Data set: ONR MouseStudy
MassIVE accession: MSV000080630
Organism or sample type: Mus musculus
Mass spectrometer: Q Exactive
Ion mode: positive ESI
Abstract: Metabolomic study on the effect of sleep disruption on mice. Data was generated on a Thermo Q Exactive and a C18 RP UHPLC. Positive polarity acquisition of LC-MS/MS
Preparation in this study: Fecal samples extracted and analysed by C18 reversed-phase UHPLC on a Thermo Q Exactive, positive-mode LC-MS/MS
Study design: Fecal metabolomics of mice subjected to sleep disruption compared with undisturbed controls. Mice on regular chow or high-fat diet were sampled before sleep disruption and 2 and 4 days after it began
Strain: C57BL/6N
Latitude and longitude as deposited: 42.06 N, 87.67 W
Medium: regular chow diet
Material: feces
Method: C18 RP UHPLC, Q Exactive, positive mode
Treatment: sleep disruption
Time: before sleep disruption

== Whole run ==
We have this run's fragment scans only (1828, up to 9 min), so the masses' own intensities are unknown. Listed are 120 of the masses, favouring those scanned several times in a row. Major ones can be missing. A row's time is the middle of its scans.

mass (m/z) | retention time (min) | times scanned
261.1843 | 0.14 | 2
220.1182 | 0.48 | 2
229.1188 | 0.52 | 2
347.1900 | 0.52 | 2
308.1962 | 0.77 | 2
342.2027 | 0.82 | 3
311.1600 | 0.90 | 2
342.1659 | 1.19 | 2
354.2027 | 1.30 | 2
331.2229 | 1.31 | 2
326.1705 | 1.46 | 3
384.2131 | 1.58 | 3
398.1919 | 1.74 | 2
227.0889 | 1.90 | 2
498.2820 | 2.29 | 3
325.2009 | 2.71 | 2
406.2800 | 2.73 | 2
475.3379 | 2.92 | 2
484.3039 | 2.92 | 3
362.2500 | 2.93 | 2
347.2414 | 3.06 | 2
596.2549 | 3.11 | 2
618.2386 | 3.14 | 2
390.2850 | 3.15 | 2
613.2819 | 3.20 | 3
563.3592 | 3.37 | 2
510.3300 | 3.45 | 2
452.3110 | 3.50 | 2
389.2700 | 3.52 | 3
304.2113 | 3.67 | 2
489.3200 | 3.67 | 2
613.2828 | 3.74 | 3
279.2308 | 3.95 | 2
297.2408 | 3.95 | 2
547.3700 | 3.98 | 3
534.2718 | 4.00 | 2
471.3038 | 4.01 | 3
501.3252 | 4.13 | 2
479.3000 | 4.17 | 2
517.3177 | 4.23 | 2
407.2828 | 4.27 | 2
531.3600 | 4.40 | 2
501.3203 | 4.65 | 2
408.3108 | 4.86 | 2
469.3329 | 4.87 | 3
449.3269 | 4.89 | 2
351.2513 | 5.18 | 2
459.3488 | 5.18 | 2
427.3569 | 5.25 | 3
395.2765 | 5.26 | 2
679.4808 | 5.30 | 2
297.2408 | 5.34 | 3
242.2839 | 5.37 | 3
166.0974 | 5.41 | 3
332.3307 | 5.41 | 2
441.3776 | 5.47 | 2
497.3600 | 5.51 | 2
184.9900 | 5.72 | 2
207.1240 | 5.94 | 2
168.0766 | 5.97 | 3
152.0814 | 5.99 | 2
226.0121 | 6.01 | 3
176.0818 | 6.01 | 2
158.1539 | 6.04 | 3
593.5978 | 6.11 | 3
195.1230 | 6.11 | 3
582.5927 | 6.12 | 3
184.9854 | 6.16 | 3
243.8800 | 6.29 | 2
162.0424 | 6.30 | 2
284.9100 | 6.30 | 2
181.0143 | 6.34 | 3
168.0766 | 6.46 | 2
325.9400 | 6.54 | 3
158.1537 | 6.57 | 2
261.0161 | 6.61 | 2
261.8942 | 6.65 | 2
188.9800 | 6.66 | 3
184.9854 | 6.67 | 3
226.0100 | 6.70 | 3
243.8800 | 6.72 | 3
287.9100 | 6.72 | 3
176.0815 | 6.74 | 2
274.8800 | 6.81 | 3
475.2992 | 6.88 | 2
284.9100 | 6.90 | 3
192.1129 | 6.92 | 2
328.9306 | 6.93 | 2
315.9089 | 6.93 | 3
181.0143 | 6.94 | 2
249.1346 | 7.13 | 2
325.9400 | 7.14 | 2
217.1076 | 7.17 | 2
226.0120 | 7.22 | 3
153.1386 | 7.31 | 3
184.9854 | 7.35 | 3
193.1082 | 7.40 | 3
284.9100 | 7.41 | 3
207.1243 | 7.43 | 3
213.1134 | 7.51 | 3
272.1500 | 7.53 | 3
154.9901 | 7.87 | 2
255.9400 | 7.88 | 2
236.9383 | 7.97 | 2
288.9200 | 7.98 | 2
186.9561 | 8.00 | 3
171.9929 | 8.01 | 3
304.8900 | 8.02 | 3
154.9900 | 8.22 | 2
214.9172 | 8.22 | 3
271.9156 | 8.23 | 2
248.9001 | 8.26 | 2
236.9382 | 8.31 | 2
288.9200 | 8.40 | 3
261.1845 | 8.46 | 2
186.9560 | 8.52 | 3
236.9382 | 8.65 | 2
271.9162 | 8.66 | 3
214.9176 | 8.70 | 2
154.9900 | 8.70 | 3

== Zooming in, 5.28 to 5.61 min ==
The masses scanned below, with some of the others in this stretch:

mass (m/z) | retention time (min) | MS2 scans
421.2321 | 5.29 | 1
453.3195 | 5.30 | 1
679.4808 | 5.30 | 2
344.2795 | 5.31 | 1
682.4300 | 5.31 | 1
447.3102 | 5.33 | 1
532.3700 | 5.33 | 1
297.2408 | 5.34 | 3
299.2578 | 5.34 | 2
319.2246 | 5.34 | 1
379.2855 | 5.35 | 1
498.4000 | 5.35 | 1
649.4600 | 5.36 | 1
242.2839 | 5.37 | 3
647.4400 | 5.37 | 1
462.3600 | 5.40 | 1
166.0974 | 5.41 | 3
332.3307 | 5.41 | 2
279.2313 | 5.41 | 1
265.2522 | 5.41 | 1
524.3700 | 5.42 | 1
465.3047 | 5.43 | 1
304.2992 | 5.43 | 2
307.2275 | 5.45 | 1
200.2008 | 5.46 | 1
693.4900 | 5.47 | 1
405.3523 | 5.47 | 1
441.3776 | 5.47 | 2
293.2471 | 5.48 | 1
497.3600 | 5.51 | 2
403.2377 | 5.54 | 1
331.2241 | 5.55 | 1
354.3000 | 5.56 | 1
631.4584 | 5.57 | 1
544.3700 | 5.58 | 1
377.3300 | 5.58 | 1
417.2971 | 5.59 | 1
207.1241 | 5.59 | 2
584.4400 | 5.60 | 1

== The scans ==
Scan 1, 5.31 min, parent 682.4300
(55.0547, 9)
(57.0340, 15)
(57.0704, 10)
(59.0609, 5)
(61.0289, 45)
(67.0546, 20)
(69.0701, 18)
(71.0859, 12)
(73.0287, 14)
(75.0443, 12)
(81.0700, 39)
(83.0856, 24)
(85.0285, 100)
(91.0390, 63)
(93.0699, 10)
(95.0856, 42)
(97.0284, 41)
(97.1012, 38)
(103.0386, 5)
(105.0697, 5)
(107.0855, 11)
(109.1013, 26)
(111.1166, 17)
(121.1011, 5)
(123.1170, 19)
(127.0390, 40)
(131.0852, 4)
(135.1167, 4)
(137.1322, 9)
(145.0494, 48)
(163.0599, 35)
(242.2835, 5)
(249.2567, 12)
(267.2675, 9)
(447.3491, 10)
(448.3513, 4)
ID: Ion C33H64NO13+, likely [M+NH4]+ of C33H60O13; structure open. (p = 0.90).
Peak formulas, by exact mass:
- m/z 267.2675 C18H35O+
- m/z 249.2567 C18H33+
- m/z 242.2835 C16H36N+
- m/z 163.0599 C6H11O5+
- m/z 145.0494 C6H9O4+
- m/z 137.1322 C10H17+
- m/z 135.1167 C10H15+
- m/z 131.0852 C10H11+
- m/z 127.0390 C6H7O3+
- m/z 123.1170 C9H15+
- m/z 111.1166 C8H15+
- m/z 109.1013 C8H13+
- m/z 107.0855 C8H11+
- m/z 105.0697 C8H9+
- m/z 103.0386 C4H7O3+
- m/z 97.1012 C7H13+
- m/z 97.0284 C5H5O2+
- m/z 95.0856 C7H11+
- m/z 93.0699 C7H9+
- m/z 91.0390 C3H7O3+
- m/z 85.0285 C4H5O2+
- m/z 83.0856 C6H11+
- m/z 81.0700 C6H9+
- m/z 75.0443 C3H7O2+
- m/z 73.0287 C3H5O2+
- m/z 71.0859 C5H11+
- m/z 69.0701 C5H9+
- m/z 67.0546 C5H7+
- m/z 61.0289 C2H5O2+
- m/z 57.0704 C4H9+
- m/z 57.0340 C3H5O+
- m/z 55.0547 C4H7+

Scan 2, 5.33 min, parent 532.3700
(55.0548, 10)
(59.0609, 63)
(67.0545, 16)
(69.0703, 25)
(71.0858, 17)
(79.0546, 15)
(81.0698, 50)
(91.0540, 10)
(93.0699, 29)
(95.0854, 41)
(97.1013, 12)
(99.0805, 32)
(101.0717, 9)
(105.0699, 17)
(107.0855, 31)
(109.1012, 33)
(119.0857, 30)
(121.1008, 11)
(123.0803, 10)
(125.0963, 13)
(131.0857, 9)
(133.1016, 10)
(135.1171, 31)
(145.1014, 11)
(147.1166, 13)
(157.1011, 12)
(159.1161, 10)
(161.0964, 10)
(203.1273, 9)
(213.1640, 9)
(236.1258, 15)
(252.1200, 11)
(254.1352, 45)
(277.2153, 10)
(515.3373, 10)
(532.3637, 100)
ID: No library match. Formula: undetermined. By mass alone: 157.1011 C12H13+, 147.1166 C11H15+, 145.1014 C11H13+, 135.1171 C10H15+, 133.1016 C10H13+, 131.0857 C10H11+, 119.0857 C9H11+, 109.1012 C8H13+, 107.0855 C8H11+, 105.0699 C8H9+, 101.0717 C4H9N2O+, 97.1013 C7H13+, 95.0854 C7H11+, 93.0699 C7H9+, 91.0540 C7H7+, 81.0698 C6H9+, 79.0546 C6H7+, 71.0858 C5H11+, 69.0703 C5H9+, 67.0545 C5H7+, 59.0609 C2H7N2+, 55.0548 C4H7+. Possible markers: 91.0540 (benzyl or tropylium).

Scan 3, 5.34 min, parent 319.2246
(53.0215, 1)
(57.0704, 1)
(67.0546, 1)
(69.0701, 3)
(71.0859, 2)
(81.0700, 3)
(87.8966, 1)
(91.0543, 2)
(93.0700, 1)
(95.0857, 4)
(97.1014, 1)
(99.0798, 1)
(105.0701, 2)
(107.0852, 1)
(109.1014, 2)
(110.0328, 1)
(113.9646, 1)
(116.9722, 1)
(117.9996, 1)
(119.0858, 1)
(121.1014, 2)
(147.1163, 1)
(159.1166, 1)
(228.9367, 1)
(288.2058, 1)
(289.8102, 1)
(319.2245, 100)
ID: The ion is C18H32NaO3+. This ion alone may not settle the call. (p = 0.98).
Peak formulas, by exact mass:
- m/z 319.2245 C18H32NaO3+ (precursor)
- m/z 159.1166 C12H15+
- m/z 147.1163 C11H15+
- m/z 119.0858 C9H11+
- m/z 109.1014 C8H13+
- m/z 107.0852 C8H11+
- m/z 105.0701 C8H9+
- m/z 99.0798 C6H11O+
- m/z 97.1014 C7H13+
- m/z 95.0857 C7H11+
- m/z 93.0700 C7H9+
- m/z 91.0543 C7H7+
- m/z 81.0700 C6H9+
- m/z 71.0859 C5H11+
- m/z 69.0701 C5H9+
- m/z 67.0546 C5H7+
- m/z 57.0704 C4H9+

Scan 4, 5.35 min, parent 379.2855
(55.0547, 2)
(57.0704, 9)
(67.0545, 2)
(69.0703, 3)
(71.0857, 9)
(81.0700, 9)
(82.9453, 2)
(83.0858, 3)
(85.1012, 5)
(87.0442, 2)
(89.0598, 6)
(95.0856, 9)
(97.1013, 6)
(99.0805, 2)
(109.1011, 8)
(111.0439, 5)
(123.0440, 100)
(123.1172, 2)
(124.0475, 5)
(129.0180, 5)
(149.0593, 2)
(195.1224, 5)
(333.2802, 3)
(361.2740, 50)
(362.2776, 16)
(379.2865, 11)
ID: The ion is C23H39O4+. (p = 0.99).
Peak formulas, by exact mass:
- m/z 379.2865 C23H39O4+ (precursor)
- m/z 361.2740 C23H37O3+ loss of H2O
- m/z 129.0180 C5H5O4+
- m/z 123.0440 C7H7O2+
- m/z 111.0439 C6H7O2+
- m/z 109.1011 C8H13+
- m/z 97.1013 C7H13+
- m/z 95.0856 C7H11+
- m/z 85.1012 C6H13+
- m/z 81.0700 C6H9+
- m/z 71.0857 C5H11+
- m/z 57.0704 C4H9+

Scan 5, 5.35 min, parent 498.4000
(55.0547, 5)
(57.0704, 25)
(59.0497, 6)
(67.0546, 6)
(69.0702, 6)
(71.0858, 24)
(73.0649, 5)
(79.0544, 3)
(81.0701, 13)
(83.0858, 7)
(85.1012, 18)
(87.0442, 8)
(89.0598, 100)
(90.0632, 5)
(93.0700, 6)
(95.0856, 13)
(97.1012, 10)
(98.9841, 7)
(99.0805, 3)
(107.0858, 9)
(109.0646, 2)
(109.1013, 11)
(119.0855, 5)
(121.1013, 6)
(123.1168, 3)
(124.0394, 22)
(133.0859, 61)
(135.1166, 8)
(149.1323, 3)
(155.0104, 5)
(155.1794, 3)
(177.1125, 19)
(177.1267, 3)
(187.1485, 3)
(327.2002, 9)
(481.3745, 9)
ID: The ion is C25H56NO8+. (p = 0.99). Likely class: Organooxygen compounds.
Peak formulas, by exact mass:
- m/z 481.3745 C25H53O8+ loss of NH3
- m/z 327.2002 C14H31O8+
- m/z 177.1125 C8H17O4+
- m/z 135.1166 C10H15+
- m/z 133.0859 C6H13O3+
- m/z 119.0855 C9H11+
- m/z 109.1013 C8H13+
- m/z 107.0858 C8H11+
- m/z 97.1012 C7H13+
- m/z 95.0856 C7H11+
- m/z 93.0700 C7H9+
- m/z 89.0598 C4H9O2+
- m/z 87.0442 C4H7O2+
- m/z 85.1012 C6H13+
- m/z 83.0858 C6H11+
- m/z 81.0701 C6H9+
- m/z 73.0649 C4H9O+
- m/z 71.0858 C5H11+
- m/z 69.0702 C5H9+
- m/z 67.0546 C5H7+
- m/z 59.0497 C3H7O+
- m/z 57.0704 C4H9+
- m/z 55.0547 C4H7+

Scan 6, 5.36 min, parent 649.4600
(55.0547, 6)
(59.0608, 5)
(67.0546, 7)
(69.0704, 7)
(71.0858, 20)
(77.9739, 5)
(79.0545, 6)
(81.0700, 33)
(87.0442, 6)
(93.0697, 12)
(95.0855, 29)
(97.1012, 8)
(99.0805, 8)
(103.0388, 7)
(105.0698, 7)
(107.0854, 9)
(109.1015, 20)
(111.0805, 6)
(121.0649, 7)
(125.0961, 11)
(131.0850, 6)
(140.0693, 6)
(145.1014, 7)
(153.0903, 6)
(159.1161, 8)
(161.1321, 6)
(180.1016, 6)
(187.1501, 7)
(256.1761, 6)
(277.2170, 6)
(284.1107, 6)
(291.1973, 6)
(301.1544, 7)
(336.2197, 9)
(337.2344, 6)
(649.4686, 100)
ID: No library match. Formula: undetermined. By mass alone: 161.1321 C12H17+, 145.1014 C11H13+, 131.0850 C10H11+, 109.1015 C8H13+, 107.0854 C8H11+, 105.0698 C8H9+, 103.0388 C4H7O3+, 97.1012 C7H13+, 95.0855 C7H11+, 93.0697 C7H9+, 87.0442 C4H7O2+, 81.0700 C6H9+, 79.0545 C6H7+, 71.0858 C5H11+, 69.0704 C5H9+, 67.0546 C5H7+, 59.0608 C2H7N2+, 55.0547 C4H7+.

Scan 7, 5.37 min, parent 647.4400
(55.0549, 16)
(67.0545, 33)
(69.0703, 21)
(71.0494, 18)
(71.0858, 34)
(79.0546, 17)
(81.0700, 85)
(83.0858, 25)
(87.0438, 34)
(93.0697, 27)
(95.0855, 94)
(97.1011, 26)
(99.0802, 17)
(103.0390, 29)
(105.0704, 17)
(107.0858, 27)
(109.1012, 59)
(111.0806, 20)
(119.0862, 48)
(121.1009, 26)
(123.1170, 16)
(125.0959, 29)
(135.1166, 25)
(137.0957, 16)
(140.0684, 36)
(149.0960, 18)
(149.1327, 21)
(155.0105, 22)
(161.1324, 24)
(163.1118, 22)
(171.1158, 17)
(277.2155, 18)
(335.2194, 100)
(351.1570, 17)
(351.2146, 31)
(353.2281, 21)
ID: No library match. Formula: undetermined. By mass alone: 161.1324 C12H17+, 149.1327 C11H17+, 135.1166 C10H15+, 123.1170 C9H15+, 119.0862 C9H11+, 109.1012 C8H13+, 107.0858 C8H11+, 105.0704 C8H9+, 103.0390 C4H7O3+, 97.1011 C7H13+, 95.0855 C7H11+, 93.0697 C7H9+, 87.0438 C4H7O2+, 83.0858 C6H11+, 81.0700 C6H9+, 79.0546 C6H7+, 71.0858 C5H11+, 69.0703 C5H9+, 67.0545 C5H7+, 55.0549 C4H7+.

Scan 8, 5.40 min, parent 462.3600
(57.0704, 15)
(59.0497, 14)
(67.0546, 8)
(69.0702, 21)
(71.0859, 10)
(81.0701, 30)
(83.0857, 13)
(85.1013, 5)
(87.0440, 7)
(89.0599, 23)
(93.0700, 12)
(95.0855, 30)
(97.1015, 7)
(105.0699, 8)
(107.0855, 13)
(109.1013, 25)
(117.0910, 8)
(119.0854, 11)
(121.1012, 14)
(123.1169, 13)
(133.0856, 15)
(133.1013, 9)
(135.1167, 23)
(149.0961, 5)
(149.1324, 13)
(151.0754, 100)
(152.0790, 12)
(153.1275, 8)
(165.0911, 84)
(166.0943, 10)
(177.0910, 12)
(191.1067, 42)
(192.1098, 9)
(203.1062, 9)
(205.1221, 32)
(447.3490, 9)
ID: Ion C28H48NO4+, likely [M+NH4]+ of C28H44O4; structure open. (p = 0.93).
Peak formulas, by exact mass:
- m/z 205.1221 C13H17O2+
- m/z 203.1062 C13H15O2+
- m/z 191.1067 C12H15O2+
- m/z 177.0910 C11H13O2+
- m/z 165.0911 C10H13O2+
- m/z 153.1275 C10H17O+
- m/z 151.0754 C9H11O2+
- m/z 149.1324 C11H17+
- m/z 149.0961 C10H13O+
- m/z 135.1167 C10H15+
- m/z 133.1013 C10H13+
- m/z 123.1169 C9H15+
- m/z 119.0854 C9H11+
- m/z 117.0910 C6H13O2+
- m/z 109.1013 C8H13+
- m/z 107.0855 C8H11+
- m/z 105.0699 C8H9+
- m/z 97.1015 C7H13+
- m/z 95.0855 C7H11+
- m/z 93.0700 C7H9+
- m/z 87.0440 C4H7O2+
- m/z 85.1013 C6H13+
- m/z 83.0857 C6H11+
- m/z 81.0701 C6H9+
- m/z 71.0859 C5H11+
- m/z 69.0702 C5H9+
- m/z 67.0546 C5H7+
- m/z 59.0497 C3H7O+
- m/z 57.0704 C4H9+

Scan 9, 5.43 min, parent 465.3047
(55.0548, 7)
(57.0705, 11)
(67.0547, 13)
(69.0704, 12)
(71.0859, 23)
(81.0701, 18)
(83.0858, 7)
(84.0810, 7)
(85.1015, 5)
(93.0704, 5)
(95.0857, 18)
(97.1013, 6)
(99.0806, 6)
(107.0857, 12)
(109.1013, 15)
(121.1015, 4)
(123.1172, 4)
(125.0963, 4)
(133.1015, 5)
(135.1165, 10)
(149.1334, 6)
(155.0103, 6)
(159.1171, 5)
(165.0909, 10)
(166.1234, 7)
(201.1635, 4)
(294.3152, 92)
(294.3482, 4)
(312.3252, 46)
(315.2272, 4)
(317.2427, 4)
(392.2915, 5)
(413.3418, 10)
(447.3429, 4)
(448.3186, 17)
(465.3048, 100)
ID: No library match. Formula: undetermined. By mass alone: 166.1234 C10H16NO+, 159.1171 C12H15+, 149.1334 C11H17+, 135.1165 C10H15+, 133.1015 C10H13+, 109.1013 C8H13+, 107.0857 C8H11+, 97.1013 C7H13+, 95.0857 C7H11+, 85.1015 C6H13+, 84.0810 C5H10N+, 83.0858 C6H11+, 81.0701 C6H9+, 71.0859 C5H11+, 69.0704 C5H9+, 67.0547 C5H7+, 57.0705 C4H9+, 55.0548 C4H7+.

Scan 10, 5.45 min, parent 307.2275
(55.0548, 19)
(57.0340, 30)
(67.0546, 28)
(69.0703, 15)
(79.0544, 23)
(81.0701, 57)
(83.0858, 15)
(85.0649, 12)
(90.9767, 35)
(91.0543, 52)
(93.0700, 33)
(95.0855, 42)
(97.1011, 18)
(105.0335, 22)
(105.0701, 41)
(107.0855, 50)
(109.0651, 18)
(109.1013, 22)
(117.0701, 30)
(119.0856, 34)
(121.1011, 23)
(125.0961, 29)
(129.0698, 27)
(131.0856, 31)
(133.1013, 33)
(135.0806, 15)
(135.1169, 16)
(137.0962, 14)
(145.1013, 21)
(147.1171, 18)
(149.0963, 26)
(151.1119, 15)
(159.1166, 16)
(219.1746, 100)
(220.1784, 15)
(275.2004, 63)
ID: The ion is C19H31O3+. (p = 1.00).
Peak formulas, by exact mass:
- m/z 275.2004 C18H27O2+ loss of CH4O
- m/z 219.1746 C15H23O+ loss of C4H8O2
- m/z 159.1166 C12H15+
- m/z 151.1119 C10H15O+
- m/z 149.0963 C10H13O+
- m/z 147.1171 C11H15+
- m/z 145.1013 C11H13+
- m/z 137.0962 C9H13O+
- m/z 135.1169 C10H15+
- m/z 135.0806 C9H11O+
- m/z 133.1013 C10H13+
- m/z 131.0856 C10H11+
- m/z 129.0698 C10H9+
- m/z 125.0961 C8H13O+
- m/z 119.0856 C9H11+
- m/z 117.0701 C9H9+
- m/z 109.1013 C8H13+
- m/z 109.0651 C7H9O+
- m/z 107.0855 C8H11+
- m/z 105.0701 C8H9+
- m/z 105.0335 C7H5O+
- m/z 97.1011 C7H13+
- m/z 95.0855 C7H11+
- m/z 93.0700 C7H9+
- m/z 91.0543 C7H7+
- m/z 85.0649 C5H9O+
- m/z 83.0858 C6H11+
- m/z 81.0701 C6H9+
- m/z 79.0544 C6H7+
- m/z 69.0703 C5H9+
- m/z 67.0546 C5H7+
- m/z 57.0340 C3H5O+
- m/z 55.0548 C4H7+

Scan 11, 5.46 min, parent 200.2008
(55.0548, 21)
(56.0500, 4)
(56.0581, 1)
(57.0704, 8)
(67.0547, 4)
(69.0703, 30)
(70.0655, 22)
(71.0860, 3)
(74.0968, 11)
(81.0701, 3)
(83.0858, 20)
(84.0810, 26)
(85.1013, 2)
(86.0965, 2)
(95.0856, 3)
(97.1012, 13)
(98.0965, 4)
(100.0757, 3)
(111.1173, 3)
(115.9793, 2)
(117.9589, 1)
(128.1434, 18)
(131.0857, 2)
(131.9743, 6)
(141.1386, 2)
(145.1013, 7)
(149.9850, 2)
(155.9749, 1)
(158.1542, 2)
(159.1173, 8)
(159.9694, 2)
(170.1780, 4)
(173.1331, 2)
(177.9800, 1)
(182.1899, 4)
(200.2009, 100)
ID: Ion C12H26NO+, likely [M+H]+ of C12H25NO; structure open. (p = 0.84).
Peak formulas, by exact mass:
- m/z 200.2009 C12H26NO+ (precursor)
- m/z 182.1899 C12H24N+ loss of H2O
- m/z 158.1542 C9H20NO+ loss of C3H6
- m/z 128.1434 C8H18N+ loss of C4H8O
- m/z 111.1173 C8H15+ loss of C4H11NO
- m/z 100.0757 C5H10NO+
- m/z 98.0965 C6H12N+
- m/z 97.1012 C7H13+
- m/z 95.0856 C7H11+
- m/z 86.0965 C5H12N+
- m/z 85.1013 C6H13+
- m/z 84.0810 C5H10N+
- m/z 83.0858 C6H11+
- m/z 81.0701 C6H9+
- m/z 74.0968 C4H12N+
- m/z 71.0860 C5H11+
- m/z 70.0655 C4H8N+
- m/z 69.0703 C5H9+
- m/z 67.0547 C5H7+
- m/z 57.0704 C4H9+
- m/z 56.0500 C3H6N+
- m/z 55.0548 C4H7+

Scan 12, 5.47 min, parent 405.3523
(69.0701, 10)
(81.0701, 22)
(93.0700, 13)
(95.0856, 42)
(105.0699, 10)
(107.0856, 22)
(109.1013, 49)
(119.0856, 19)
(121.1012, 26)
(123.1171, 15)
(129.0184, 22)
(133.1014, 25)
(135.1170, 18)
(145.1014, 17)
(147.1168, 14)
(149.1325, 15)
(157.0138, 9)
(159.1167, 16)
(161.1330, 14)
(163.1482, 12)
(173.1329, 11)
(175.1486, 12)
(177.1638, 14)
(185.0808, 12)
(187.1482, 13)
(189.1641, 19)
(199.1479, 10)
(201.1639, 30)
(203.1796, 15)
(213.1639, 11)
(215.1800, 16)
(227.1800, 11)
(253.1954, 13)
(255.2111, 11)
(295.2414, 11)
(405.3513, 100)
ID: The ion is C30H45+. (p = 0.98).
Peak formulas, by exact mass:
- m/z 405.3513 C30H45+ (precursor)
- m/z 295.2414 C22H31+
- m/z 255.2111 C19H27+
- m/z 253.1954 C19H25+
- m/z 227.1800 C17H23+
- m/z 215.1800 C16H23+
- m/z 213.1639 C16H21+
- m/z 203.1796 C15H23+
- m/z 201.1639 C15H21+
- m/z 199.1479 C15H19+
- m/z 189.1641 C14H21+
- m/z 187.1482 C14H19+
- m/z 177.1638 C13H21+
- m/z 175.1486 C13H19+
- m/z 173.1329 C13H17+
- m/z 163.1482 C12H19+
- m/z 161.1330 C12H17+
- m/z 159.1167 C12H15+
- m/z 149.1325 C11H17+
- m/z 147.1168 C11H15+
- m/z 145.1014 C11H13+
- m/z 135.1170 C10H15+
- m/z 133.1014 C10H13+
- m/z 123.1171 C9H15+
- m/z 119.0856 C9H11+
- m/z 109.1013 C8H13+
- m/z 107.0856 C8H11+
- m/z 105.0699 C8H9+
- m/z 95.0856 C7H11+
- m/z 93.0700 C7H9+
- m/z 81.0701 C6H9+
- m/z 69.0701 C5H9+
Ranked candidates for C30H48O2 [M+H-2H2O]+:
- Ganodermadiol, CC(=CCCC(C)C1CCC2(C)C3=CCC4C(C)(CCC(O)C4(C)C)C3=CCC12C)CO 11%
- other 89%

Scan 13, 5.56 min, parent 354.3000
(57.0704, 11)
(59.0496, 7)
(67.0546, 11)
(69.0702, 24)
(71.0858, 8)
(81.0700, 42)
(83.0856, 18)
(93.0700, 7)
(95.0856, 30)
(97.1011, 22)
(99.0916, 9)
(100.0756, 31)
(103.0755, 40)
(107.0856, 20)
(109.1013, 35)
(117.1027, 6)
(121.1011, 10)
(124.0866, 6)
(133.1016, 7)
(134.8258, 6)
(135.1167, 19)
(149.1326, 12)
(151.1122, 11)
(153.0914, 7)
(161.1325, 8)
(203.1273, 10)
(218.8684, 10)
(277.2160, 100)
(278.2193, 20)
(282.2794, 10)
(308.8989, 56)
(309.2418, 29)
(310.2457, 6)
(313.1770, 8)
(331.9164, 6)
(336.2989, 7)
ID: The ion is C21H40NO3+. (p = 0.92).
Peak formulas, by exact mass:
- m/z 309.2418 C19H33O3+ loss of C2H7N
- m/z 282.2794 C18H36NO+ loss of C3H4O2
- m/z 277.2160 C18H29O2+
- m/z 161.1325 C12H17+
- m/z 153.0914 C9H13O2+
- m/z 151.1122 C10H15O+
- m/z 149.1326 C11H17+
- m/z 135.1167 C10H15+
- m/z 133.1016 C10H13+
- m/z 109.1013 C8H13+
- m/z 107.0856 C8H11+
- m/z 103.0755 C5H11O2+
- m/z 100.0756 C5H10NO+
- m/z 97.1011 C7H13+
- m/z 95.0856 C7H11+
- m/z 93.0700 C7H9+
- m/z 83.0856 C6H11+
- m/z 81.0700 C6H9+
- m/z 71.0858 C5H11+
- m/z 69.0702 C5H9+
- m/z 67.0546 C5H7+
- m/z 59.0496 C3H7O+
- m/z 57.0704 C4H9+

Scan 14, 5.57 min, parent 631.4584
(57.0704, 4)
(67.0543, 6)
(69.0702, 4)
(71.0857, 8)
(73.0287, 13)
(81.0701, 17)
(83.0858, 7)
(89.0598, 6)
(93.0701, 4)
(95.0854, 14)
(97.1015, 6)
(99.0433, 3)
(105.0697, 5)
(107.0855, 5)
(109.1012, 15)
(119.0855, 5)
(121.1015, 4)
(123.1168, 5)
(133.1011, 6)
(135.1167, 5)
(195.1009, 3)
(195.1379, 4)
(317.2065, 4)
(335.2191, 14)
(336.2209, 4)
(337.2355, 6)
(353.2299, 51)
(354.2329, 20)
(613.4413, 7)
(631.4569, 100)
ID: Ion C36H64NaO7+, likely [M+Na]+ of C36H64O7; structure open. A better scan would help confirm this. (p = 0.72).
Peak formulas, by exact mass:
- m/z 631.4569 C36H64NaO7+ (precursor)
- m/z 613.4413 C36H62NaO6+ loss of H2O
- m/z 335.2191 C18H32NaO4+
- m/z 317.2065 C18H30NaO3+
- m/z 195.1379 C12H19O2+
- m/z 195.1009 C11H15O3+
- m/z 135.1167 C10H15+
- m/z 133.1011 C10H13+
- m/z 123.1168 C9H15+
- m/z 119.0855 C9H11+
- m/z 109.1012 C8H13+
- m/z 107.0855 C8H11+
- m/z 105.0697 C8H9+
- m/z 99.0433 C5H7O2+
- m/z 97.1015 C7H13+
- m/z 95.0854 C7H11+
- m/z 93.0701 C7H9+
- m/z 83.0858 C6H11+
- m/z 81.0701 C6H9+
- m/z 73.0287 C3H5O2+
- m/z 71.0857 C5H11+
- m/z 69.0702 C5H9+
- m/z 67.0543 C5H7+
- m/z 57.0704 C4H9+

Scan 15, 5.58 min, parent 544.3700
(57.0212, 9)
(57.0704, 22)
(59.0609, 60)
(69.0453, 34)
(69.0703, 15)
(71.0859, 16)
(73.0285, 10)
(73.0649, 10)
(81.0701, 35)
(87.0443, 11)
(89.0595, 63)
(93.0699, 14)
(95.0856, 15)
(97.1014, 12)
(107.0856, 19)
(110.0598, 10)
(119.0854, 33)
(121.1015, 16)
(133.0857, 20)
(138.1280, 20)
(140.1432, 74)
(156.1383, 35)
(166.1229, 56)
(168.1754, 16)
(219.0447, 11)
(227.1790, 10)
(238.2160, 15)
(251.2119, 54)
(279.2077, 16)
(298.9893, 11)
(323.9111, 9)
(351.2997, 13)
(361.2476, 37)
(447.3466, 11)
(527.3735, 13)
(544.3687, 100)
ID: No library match. Formula: undetermined. By mass alone: 168.1754 C11H22N+, 140.1432 C9H18N+, 138.1280 C9H16N+, 119.0854 C9H11+, 107.0856 C8H11+, 97.1014 C7H13+, 95.0856 C7H11+, 93.0699 C7H9+, 89.0595 C4H9O2+, 87.0443 C4H7O2+, 81.0701 C6H9+, 73.0285 C3H5O2+, 71.0859 C5H11+, 69.0703 C5H9+, 69.0453 C3H5N2+, 59.0609 C2H7N2+, 57.0704 C4H9+. Possible markers: 89.0595 (polyethylene glycol unit).

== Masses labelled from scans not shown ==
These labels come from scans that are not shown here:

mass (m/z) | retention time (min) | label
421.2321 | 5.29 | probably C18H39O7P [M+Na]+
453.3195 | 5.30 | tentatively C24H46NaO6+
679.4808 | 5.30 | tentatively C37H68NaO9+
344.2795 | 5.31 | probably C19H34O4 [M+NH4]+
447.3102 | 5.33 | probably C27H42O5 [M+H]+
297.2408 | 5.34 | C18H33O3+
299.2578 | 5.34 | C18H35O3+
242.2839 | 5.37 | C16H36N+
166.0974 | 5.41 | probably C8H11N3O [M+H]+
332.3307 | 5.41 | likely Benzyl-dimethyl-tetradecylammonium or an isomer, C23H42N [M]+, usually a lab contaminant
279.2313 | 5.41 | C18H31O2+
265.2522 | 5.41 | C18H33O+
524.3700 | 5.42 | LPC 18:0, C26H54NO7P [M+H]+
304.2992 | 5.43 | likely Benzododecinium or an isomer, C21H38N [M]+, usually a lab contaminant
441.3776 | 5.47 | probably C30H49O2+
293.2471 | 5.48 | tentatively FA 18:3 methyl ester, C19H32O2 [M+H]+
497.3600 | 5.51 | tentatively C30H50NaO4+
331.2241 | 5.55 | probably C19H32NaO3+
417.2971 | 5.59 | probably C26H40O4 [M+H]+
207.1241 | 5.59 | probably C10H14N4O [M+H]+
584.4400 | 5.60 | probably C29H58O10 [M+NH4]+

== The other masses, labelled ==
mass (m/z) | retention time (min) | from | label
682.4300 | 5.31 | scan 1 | probably C33H60O13 [M+NH4]+
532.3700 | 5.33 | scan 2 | no label
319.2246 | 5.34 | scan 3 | probably C18H32NaO3+
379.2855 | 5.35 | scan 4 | C23H39O4+
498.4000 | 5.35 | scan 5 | C25H56NO8+
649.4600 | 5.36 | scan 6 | no label
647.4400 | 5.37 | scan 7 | no label
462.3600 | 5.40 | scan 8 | probably C28H44O4 [M+NH4]+
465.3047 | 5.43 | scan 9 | no label
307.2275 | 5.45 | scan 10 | C19H31O3+
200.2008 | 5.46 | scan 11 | probably C12H25NO [M+H]+
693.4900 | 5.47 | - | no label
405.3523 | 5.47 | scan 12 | C30H45+
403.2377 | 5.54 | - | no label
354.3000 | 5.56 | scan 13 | C21H40NO3+
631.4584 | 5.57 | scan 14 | probably C36H64O7 [M+Na]+
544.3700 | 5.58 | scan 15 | no label
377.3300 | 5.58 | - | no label